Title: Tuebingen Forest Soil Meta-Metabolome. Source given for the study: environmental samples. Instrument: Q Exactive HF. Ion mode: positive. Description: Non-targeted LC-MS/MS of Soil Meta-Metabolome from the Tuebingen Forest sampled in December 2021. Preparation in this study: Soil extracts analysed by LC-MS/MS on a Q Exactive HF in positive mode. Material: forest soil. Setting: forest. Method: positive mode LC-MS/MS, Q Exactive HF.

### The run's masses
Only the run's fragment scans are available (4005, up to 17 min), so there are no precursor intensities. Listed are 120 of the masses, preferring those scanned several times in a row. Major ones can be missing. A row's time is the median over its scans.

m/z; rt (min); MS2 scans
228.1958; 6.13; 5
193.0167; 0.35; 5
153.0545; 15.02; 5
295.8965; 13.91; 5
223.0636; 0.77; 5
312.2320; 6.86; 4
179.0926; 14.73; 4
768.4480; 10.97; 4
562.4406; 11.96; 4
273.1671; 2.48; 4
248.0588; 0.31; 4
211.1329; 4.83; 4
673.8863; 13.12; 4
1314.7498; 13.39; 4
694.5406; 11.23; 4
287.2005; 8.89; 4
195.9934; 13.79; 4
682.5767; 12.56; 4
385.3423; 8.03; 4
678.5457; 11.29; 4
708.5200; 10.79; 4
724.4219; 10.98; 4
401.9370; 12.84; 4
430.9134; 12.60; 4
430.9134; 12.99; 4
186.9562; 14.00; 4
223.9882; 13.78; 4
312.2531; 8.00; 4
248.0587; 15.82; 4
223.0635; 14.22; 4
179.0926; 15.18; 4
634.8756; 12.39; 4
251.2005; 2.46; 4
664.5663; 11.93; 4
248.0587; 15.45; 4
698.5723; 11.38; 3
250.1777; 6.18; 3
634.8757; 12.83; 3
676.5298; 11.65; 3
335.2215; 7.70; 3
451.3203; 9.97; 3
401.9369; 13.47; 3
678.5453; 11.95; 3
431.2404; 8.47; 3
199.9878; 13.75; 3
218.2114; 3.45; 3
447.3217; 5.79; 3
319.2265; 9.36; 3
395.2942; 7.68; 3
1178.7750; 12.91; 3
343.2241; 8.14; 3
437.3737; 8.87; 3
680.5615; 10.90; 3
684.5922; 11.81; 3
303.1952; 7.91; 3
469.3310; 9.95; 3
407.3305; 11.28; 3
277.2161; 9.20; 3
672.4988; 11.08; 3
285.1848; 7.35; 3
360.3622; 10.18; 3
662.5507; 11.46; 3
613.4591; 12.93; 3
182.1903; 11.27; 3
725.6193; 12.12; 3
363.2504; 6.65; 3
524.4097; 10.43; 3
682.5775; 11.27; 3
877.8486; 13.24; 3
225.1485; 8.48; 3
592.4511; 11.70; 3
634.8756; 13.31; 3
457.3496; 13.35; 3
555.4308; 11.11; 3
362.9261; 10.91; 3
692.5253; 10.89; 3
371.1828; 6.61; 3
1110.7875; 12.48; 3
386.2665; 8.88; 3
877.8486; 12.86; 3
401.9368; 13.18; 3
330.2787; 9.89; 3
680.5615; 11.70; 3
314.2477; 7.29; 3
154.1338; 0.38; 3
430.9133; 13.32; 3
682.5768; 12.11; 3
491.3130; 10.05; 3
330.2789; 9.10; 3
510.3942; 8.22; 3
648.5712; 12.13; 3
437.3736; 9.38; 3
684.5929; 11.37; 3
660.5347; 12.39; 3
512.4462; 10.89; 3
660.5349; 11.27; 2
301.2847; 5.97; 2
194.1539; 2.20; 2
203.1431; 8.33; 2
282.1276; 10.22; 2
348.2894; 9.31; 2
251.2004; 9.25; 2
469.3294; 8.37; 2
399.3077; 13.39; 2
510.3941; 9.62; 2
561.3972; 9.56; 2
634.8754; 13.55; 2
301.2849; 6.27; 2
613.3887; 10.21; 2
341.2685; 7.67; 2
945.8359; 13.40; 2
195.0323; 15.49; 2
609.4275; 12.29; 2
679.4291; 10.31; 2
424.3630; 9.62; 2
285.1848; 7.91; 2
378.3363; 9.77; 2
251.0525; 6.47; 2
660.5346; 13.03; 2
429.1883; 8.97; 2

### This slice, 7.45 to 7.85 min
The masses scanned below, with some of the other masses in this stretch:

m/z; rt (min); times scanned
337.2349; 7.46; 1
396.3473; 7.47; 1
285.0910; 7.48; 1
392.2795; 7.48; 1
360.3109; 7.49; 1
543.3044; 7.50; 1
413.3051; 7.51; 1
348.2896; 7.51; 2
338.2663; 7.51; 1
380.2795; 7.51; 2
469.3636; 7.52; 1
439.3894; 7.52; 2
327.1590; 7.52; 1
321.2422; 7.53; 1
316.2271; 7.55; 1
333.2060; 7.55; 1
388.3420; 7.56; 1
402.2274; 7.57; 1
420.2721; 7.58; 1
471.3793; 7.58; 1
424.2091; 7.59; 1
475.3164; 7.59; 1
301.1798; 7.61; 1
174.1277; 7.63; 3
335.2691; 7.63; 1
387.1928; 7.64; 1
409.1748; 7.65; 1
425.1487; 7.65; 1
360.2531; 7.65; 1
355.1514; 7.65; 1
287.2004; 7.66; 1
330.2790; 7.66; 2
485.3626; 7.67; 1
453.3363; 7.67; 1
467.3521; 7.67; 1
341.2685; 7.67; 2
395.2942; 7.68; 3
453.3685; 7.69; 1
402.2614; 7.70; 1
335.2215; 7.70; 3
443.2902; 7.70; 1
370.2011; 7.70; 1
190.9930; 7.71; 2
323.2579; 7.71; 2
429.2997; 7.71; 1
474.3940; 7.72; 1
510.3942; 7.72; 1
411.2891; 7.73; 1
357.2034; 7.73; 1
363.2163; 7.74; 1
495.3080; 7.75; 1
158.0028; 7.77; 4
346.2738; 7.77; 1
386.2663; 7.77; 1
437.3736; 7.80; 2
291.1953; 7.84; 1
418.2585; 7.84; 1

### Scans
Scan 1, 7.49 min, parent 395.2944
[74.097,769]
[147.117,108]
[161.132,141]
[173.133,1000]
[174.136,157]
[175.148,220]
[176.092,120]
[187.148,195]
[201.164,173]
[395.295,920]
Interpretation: The ion is C27H39O2+.
Annotated peaks: 147.117 C11H15+ | 161.132 C12H17+ | 173.133 C13H17+ | 175.148 C13H19+ | 187.148 C14H19+ | 201.164 C15H21+ (C12H18O2 lost) | 395.295 precursor

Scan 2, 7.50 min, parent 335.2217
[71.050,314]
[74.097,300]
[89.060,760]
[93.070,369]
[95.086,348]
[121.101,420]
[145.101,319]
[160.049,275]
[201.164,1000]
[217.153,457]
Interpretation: C20H31O4+; most likely C20H30O4 as [M+H]+. No structure assigned.
Annotated peaks: 71.050 C4H7O+ | 93.070 C7H9+ | 95.086 C7H11+ | 145.101 C11H13+ (C9H18O4 lost) | 201.164 C15H21+ (C5H10O4 lost)

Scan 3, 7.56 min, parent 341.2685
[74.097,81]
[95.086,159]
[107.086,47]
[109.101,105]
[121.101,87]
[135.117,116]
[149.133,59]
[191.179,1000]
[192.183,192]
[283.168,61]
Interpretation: C20H37O4+; most likely C20H36O4 as [M+H]+. No structure assigned.
Annotated peaks: 95.086 C7H11+ | 107.086 C8H11+ | 109.101 C8H13+ | 149.133 C11H17+ (C9H20O4 lost) | 191.179 C14H23+ (C6H14O4 lost)

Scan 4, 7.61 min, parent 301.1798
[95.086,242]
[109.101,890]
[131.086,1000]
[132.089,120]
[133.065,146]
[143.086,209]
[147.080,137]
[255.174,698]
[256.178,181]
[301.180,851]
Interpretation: The ion is C19H25O3+. Class: Prenol lipids.
Annotated peaks: 95.086 C7H11+ | 109.101 C8H13+ (C11H12O3 lost) | 131.086 C10H11+ (C9H14O3 lost) | 133.065 C9H9O+ (C10H16O2 lost) | 143.086 C11H11+ (C8H14O3 lost) | 147.080 C10H11O+ (C9H14O2 lost) | 255.174 C18H23O+ (CH2O2 lost) | 301.180 precursor

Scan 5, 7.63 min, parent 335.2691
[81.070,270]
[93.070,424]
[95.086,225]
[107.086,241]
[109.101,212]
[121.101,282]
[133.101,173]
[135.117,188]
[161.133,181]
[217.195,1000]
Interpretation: Formula candidates: C20H35N2O2+, score 0.77. Under C20H35N2O2+: fragments: 217.195 C16H25+, 161.133 C12H17+, 109.101 C8H13+, 107.086 C8H11+, 95.086 C7H11+, 93.070 C7H9+, 81.070 C6H9+. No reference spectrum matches.

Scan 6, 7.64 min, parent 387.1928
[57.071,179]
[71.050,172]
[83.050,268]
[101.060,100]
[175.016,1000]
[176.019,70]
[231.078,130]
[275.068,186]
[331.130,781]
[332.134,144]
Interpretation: Tentative composition C21H27N2O5+.

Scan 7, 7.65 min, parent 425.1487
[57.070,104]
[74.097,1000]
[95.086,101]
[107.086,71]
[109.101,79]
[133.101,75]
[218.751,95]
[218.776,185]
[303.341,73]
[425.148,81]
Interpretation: Fragments with one fitting formula: 109.101 C8H13+, 107.086 C8H11+, 95.086 C7H11+, 74.097 C4H12N+. Formula candidates: C18H25N4O6S+, score 0.09. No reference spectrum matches.

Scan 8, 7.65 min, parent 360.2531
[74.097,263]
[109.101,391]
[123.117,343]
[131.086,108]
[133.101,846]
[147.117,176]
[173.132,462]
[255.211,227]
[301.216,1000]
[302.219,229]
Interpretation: C22H34NO3+; most likely C22H33NO3 as [M+H]+. No structure assigned. Class: Prenol lipids.
Annotated peaks: 74.097 C4H12N+ | 109.101 C8H13+ | 123.117 C9H15+ | 131.086 C10H11+ | 147.117 C11H15+ | 173.132 C13H17+ (C9H17NO3 lost) | 255.211 C19H27+ (C3H7NO3 lost) | 301.216 C20H29O2+ (C2H5NO lost)

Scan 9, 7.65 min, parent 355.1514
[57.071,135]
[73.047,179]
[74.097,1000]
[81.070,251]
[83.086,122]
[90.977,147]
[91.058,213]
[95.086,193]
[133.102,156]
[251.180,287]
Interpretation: Tentative composition C19H24NaO5+. Another ion of the same compound would help confirm this. Much of the strong signal is not assigned to this ion.

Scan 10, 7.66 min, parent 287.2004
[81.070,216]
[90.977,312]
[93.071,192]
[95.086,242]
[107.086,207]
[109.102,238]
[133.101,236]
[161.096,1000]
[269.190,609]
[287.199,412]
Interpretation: The ion is C19H27O2+.
Annotated peaks: 81.070 C6H9+ | 93.071 C7H9+ (C12H18O2 lost) | 95.086 C7H11+ (C12H16O2 lost) | 107.086 C8H11+ (C11H16O2 lost) | 109.102 C8H13+ (C11H14O2 lost) | 161.096 C11H13O+ (C8H14O lost) | 269.190 C19H25O+ (H2O lost) | 287.199 precursor

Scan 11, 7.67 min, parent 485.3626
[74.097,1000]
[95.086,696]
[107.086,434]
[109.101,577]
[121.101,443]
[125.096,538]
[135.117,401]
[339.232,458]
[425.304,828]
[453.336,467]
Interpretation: The ion is C31H49O4+.
Annotated peaks: 95.086 C7H11+ | 107.086 C8H11+ | 109.101 C8H13+ | 125.096 C8H13O+ | 339.232 C23H31O2+ (C8H18O2 lost) | 453.336 C30H45O3+ (CH4O lost)

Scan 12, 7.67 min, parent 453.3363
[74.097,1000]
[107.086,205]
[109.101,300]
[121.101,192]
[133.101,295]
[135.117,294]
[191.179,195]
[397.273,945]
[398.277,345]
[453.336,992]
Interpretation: The ion is C30H45O3+.
Chance of each structure: enoxolone, CC1(C(=O)O)CCC2(C)CCC3(C)C(=CC(=O)C4C5(C)CCC(O)C(C)(C)C5CCC43C)C2C1 as [M+H-H2O]+: 17% | Melliferone, CC1(C)CCC23CCC4(C)C5(C)CCC6C(C)(C)C(=O)CCC6(C)C5C=CC4(OC2=O)C3C1 as [M+H]+: 3% | something else: 80%
Annotated peaks: 107.086 C8H11+ | 109.101 C8H13+ | 191.179 C14H23+ | 397.273 C26H37O3+ (C4H8 lost) | 453.336 precursor

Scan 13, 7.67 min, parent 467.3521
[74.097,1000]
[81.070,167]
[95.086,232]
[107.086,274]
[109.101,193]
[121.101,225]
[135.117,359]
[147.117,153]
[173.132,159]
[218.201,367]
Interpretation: Tentative composition C31H47O3+.
Annotated peaks: 81.070 C6H9+ | 95.086 C7H11+ | 107.086 C8H11+ | 109.101 C8H13+ | 147.117 C11H15+ | 173.132 C13H17+

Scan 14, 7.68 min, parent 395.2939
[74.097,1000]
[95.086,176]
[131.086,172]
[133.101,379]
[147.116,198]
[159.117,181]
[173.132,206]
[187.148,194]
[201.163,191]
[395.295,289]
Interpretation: The ion is C27H39O2+.
Annotated peaks: 95.086 C7H11+ | 131.086 C10H11+ | 147.116 C11H15+ | 159.117 C12H15+ | 173.132 C13H17+ | 187.148 C14H19+ | 201.163 C15H21+ (C12H18O2 lost) | 395.295 precursor

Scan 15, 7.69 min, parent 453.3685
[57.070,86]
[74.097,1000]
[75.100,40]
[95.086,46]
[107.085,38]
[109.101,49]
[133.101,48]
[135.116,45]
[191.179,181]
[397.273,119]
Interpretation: Tentative composition C26H49N2O4+. Another ion of the same compound would help confirm this.
Annotated peaks: 57.070 C4H9+ | 74.097 C4H12N+ | 95.086 C7H11+ | 109.101 C8H13+ | 191.179 C14H23+

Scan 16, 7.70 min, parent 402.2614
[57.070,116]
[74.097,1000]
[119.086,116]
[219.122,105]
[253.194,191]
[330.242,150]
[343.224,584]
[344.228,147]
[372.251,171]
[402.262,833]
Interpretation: The ion is C22H37NNaO4+. Another ion of the same compound would help confirm this.
Annotated peaks: 57.070 C4H9+ | 74.097 C4H12N+ | 119.086 C9H11+ | 253.194 C19H25+ | 330.242 C21H32NO2+ | 343.224 C20H32NaO3+ (C2H5NO lost) | 372.251 C21H35NNaO3+ (CH2O lost) | 402.262 precursor

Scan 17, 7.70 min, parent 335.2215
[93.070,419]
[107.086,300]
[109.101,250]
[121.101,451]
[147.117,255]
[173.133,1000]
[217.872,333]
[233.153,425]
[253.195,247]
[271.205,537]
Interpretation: C20H31O4+; most likely C20H30O4 as [M+H]+. No structure assigned.
Chance of each structure for C20H30O4 [M+H]+: C=CC1(C)CC(O)C2(CCC3C(C)(C(=O)O)CCCC3(C)C2=O)C1: 12% | CC1(C(=O)O)CCCC2(C)C3CCC4CC3(CCC12)CC4C(=O)O: 6% | CC(C)C1=CC23CCC4C(C)(C(=O)O)CCCC4(C)C2CC1OO3: 5% | CC1C(=O)C23CCC4C(C)(C(=O)O)CCCC4(C)C2(O)CCC1C3: 4% | Agathic acid, C=C1CCC2C(C)(C(=O)O)CCCC2(C)C1CCC(C)=CC(=O)O: 3% | something else: 70%
Annotated peaks: 93.070 C7H9+ | 107.086 C8H11+ | 109.101 C8H13+ | 147.117 C11H15+ (C9H16O4 lost) | 173.133 C13H17+ (C7H14O4 lost) | 233.153 C15H21O2+ (C5H10O2 lost) | 253.195 C19H25+ | 271.205 C19H27O+ (CH2O2 + H2O lost)

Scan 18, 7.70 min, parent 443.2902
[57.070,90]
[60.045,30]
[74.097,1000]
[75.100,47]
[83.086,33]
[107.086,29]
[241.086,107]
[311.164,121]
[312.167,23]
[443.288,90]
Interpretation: Tentative composition C26H39N2O4+.
Annotated peaks: 57.070 C4H9+ | 74.097 C4H12N+ | 241.086 C15H13O3+ | 311.164 C20H23O3+ (C6H16N2O lost) | 443.288 precursor

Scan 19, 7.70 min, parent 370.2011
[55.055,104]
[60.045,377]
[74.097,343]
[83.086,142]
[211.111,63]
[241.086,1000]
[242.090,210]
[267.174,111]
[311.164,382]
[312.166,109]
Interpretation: The ion is C22H28NO4+.
Annotated peaks: 55.055 C4H7+ | 60.045 C2H6NO+ | 74.097 C4H12N+ | 83.086 C6H11+ | 211.111 C15H15O+ (C7H13NO3 lost) | 241.086 C15H13O3+ (C7H15NO lost) | 267.174 C19H23O+ (C3H5NO3 lost) | 311.164 C20H23O3+ (C2H5NO lost)

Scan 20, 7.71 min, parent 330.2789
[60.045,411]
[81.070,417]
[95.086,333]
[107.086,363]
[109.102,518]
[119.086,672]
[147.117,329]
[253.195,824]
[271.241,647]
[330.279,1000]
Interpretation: The ion is C22H36NO+.
Annotated peaks: 60.045 C2H6NO+ | 81.070 C6H9+ | 95.086 C7H11+ | 107.086 C8H11+ | 109.102 C8H13+ | 119.086 C9H11+ | 147.117 C11H15+ (C11H21NO lost) | 253.195 C19H25+ | 330.279 precursor

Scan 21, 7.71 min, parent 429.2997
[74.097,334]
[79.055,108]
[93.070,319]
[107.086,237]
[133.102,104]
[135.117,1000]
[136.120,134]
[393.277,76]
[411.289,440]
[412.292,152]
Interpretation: The ion is C27H41O4+.
Annotated peaks: 79.055 C6H7+ | 93.070 C7H9+ | 107.086 C8H11+ | 411.289 C27H39O3+ (H2O lost)

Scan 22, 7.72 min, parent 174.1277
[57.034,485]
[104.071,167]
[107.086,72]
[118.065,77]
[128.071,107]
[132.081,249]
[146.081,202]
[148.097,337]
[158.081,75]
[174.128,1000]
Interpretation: Tentative composition C12H16N+.

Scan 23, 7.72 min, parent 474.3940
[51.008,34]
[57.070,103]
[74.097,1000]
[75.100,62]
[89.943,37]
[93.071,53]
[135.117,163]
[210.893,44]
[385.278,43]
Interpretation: Tentative composition C30H52NO3+.
Chance of each structure for C30H51NO3 [M+H]+: CCN(CC)C(=O)CCCCCCC1CC2CC(=O)CCC2(C)C2CCC3(C)C(O)CCC3C12: 14% | something else: 86%
Annotated peaks: 57.070 C4H9+ | 74.097 C4H12N+ | 93.071 C7H9+

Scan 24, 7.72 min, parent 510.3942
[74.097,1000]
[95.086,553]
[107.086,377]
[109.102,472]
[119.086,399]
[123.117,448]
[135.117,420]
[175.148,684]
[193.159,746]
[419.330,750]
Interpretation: Tentative composition C33H52NO3+. Another ion of the same compound would help confirm this.
Annotated peaks: 74.097 C4H12N+ | 95.086 C7H11+ | 107.086 C8H11+ | 109.102 C8H13+ | 119.086 C9H11+ | 123.117 C9H15+ | 175.148 C13H19+ | 193.159 C13H21O+ | 419.330 C30H43O+ (C3H9NO2 lost)

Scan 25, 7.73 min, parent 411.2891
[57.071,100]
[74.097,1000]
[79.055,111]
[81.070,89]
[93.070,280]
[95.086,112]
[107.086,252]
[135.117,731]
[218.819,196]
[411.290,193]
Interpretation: The ion is C27H39O3+.
Annotated peaks: 57.071 C4H9+ | 79.055 C6H7+ | 81.070 C6H9+ | 93.070 C7H9+ | 95.086 C7H11+ | 107.086 C8H11+ | 411.290 precursor

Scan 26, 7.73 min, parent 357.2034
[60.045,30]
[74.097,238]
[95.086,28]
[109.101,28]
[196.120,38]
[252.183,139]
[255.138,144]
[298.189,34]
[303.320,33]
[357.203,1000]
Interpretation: This mass peaks at the same time as that of scan 2, and the two masses fit one molecule, C20H30O4, as [M+H]+ there and [M+Na]+ here. So this ion is probably C20H30NaO4+.

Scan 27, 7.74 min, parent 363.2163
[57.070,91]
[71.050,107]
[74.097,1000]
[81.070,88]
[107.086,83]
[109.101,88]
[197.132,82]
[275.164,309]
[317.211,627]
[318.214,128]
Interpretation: C21H31O5+; most likely C21H30O5 as [M+H]+. No structure assigned.

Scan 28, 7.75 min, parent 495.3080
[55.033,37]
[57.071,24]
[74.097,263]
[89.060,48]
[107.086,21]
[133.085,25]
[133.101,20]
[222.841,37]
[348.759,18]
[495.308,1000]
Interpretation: Tentative composition C29H44NaO5+. Possibly formed in the source.

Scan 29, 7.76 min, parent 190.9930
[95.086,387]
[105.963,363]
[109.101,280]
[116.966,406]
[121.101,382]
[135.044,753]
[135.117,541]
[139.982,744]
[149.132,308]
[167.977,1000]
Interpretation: Reads as inorganic or metal-containing ion.

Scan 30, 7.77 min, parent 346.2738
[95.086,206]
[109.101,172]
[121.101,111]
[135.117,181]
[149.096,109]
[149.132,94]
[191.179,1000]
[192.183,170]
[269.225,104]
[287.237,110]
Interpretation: Tentative composition C22H36NO2+.
Annotated peaks: 95.086 C7H11+ | 109.101 C8H13+ | 149.096 C10H13O+ (C12H23NO lost) | 149.132 C11H17+ (C11H19NO2 lost) | 191.179 C14H23+ (C8H13NO2 lost) | 287.237 C20H31O+ (C2H5NO lost)

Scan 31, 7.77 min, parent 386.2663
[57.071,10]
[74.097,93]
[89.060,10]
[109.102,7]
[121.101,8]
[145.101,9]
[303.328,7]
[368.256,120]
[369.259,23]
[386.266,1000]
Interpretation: The ion is C22H37NNaO3+. Another ion of the same compound would help confirm this.
Annotated peaks: 57.071 C4H9+ | 74.097 C4H12N+ | 109.102 C8H13+ | 145.101 C11H13+ | 368.256 C22H35NNaO2+ (H2O lost) | 386.266 precursor

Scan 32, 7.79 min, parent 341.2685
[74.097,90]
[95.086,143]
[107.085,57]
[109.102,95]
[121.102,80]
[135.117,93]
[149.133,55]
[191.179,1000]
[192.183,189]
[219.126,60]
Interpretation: C20H37O4+; most likely C20H36O4 as [M+H]+. No structure assigned.
Annotated peaks: 95.086 C7H11+ | 107.085 C8H11+ | 109.102 C8H13+ | 149.133 C11H17+ (C9H20O4 lost) | 191.179 C14H23+ (C6H14O4 lost)

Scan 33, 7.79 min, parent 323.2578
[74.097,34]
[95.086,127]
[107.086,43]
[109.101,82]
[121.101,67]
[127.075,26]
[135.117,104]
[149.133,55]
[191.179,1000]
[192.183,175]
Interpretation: The ion is C20H35O3+.
Annotated peaks: 95.086 C7H11+ | 107.086 C8H11+ | 109.101 C8H13+ | 149.133 C11H17+ (C9H18O3 lost) | 191.179 C14H23+ (C6H12O3 lost)

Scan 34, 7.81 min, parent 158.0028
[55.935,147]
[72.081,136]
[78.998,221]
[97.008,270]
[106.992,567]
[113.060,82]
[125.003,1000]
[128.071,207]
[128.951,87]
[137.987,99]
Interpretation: No formula scored well. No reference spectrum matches.

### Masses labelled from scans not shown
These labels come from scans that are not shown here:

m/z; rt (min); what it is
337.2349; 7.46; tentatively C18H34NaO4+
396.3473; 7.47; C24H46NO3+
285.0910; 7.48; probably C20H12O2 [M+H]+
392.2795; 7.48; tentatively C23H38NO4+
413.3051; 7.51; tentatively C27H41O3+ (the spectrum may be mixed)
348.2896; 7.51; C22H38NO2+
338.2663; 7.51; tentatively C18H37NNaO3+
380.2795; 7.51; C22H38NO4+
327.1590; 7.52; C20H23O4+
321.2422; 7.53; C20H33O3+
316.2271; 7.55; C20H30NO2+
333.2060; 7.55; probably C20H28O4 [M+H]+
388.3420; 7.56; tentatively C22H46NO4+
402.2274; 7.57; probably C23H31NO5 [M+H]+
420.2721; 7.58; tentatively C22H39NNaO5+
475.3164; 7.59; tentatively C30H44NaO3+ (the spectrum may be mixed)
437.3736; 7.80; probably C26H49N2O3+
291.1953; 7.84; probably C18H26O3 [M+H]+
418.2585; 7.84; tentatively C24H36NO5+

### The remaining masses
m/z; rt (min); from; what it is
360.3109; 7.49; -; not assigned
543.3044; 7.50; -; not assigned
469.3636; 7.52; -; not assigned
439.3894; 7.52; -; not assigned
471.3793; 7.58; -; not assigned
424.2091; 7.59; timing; probably [M+Na]+ of the molecule that gives 402.2274 (C23H31NO5)
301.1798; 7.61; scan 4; C19H25O3+
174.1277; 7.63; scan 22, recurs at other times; tentatively C12H16N+ (perhaps background, or a peak's tail)
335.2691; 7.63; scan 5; not assigned
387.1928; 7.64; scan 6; tentatively C21H27N2O5+
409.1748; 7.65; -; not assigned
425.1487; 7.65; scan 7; not assigned
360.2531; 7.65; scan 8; probably C22H33NO3 [M+H]+
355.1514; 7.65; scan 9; tentatively C19H24NaO5+ (the spectrum may be mixed)
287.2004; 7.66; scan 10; C19H27O2+
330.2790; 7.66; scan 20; C22H36NO+
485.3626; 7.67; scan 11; C31H49O4+
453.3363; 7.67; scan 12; C30H45O3+
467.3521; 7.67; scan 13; tentatively C31H47O3+
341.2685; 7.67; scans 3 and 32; probably C20H36O4 [M+H]+
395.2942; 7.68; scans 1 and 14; C27H39O2+
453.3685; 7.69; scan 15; tentatively C26H49N2O4+
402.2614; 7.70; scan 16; probably C22H37NNaO4+
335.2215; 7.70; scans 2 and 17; probably C20H30O4 [M+H]+
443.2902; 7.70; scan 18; tentatively C26H39N2O4+
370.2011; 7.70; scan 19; C22H28NO4+
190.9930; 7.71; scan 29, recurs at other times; probably an inorganic or metal-containing ion (perhaps background, or a peak's tail)
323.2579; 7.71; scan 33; C20H35O3+
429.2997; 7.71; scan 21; C27H41O4+
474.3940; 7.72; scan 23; tentatively C30H52NO3+
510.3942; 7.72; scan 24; tentatively C33H52NO3+
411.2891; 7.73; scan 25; C27H39O3+
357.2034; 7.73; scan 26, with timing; probably [M+Na]+ of the molecule that gives 335.2215 (C20H30O4)
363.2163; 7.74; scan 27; probably C21H30O5 [M+H]+
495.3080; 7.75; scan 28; tentatively C29H44NaO5+
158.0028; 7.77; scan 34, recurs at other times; not assigned (perhaps background, or a peak's tail)
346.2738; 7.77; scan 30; tentatively C22H36NO2+
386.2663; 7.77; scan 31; probably C22H37NNaO3+

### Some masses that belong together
- At 7.57 min, 2 masses probably come from one molecule, C23H31NO5: 402.2274 [M+H]+ and 424.2091 [M+Na]+.
- At 7.70 min, 2 masses probably come from one molecule, C20H30O4: 335.2215 [M+H]+ and 357.2034 [M+Na]+.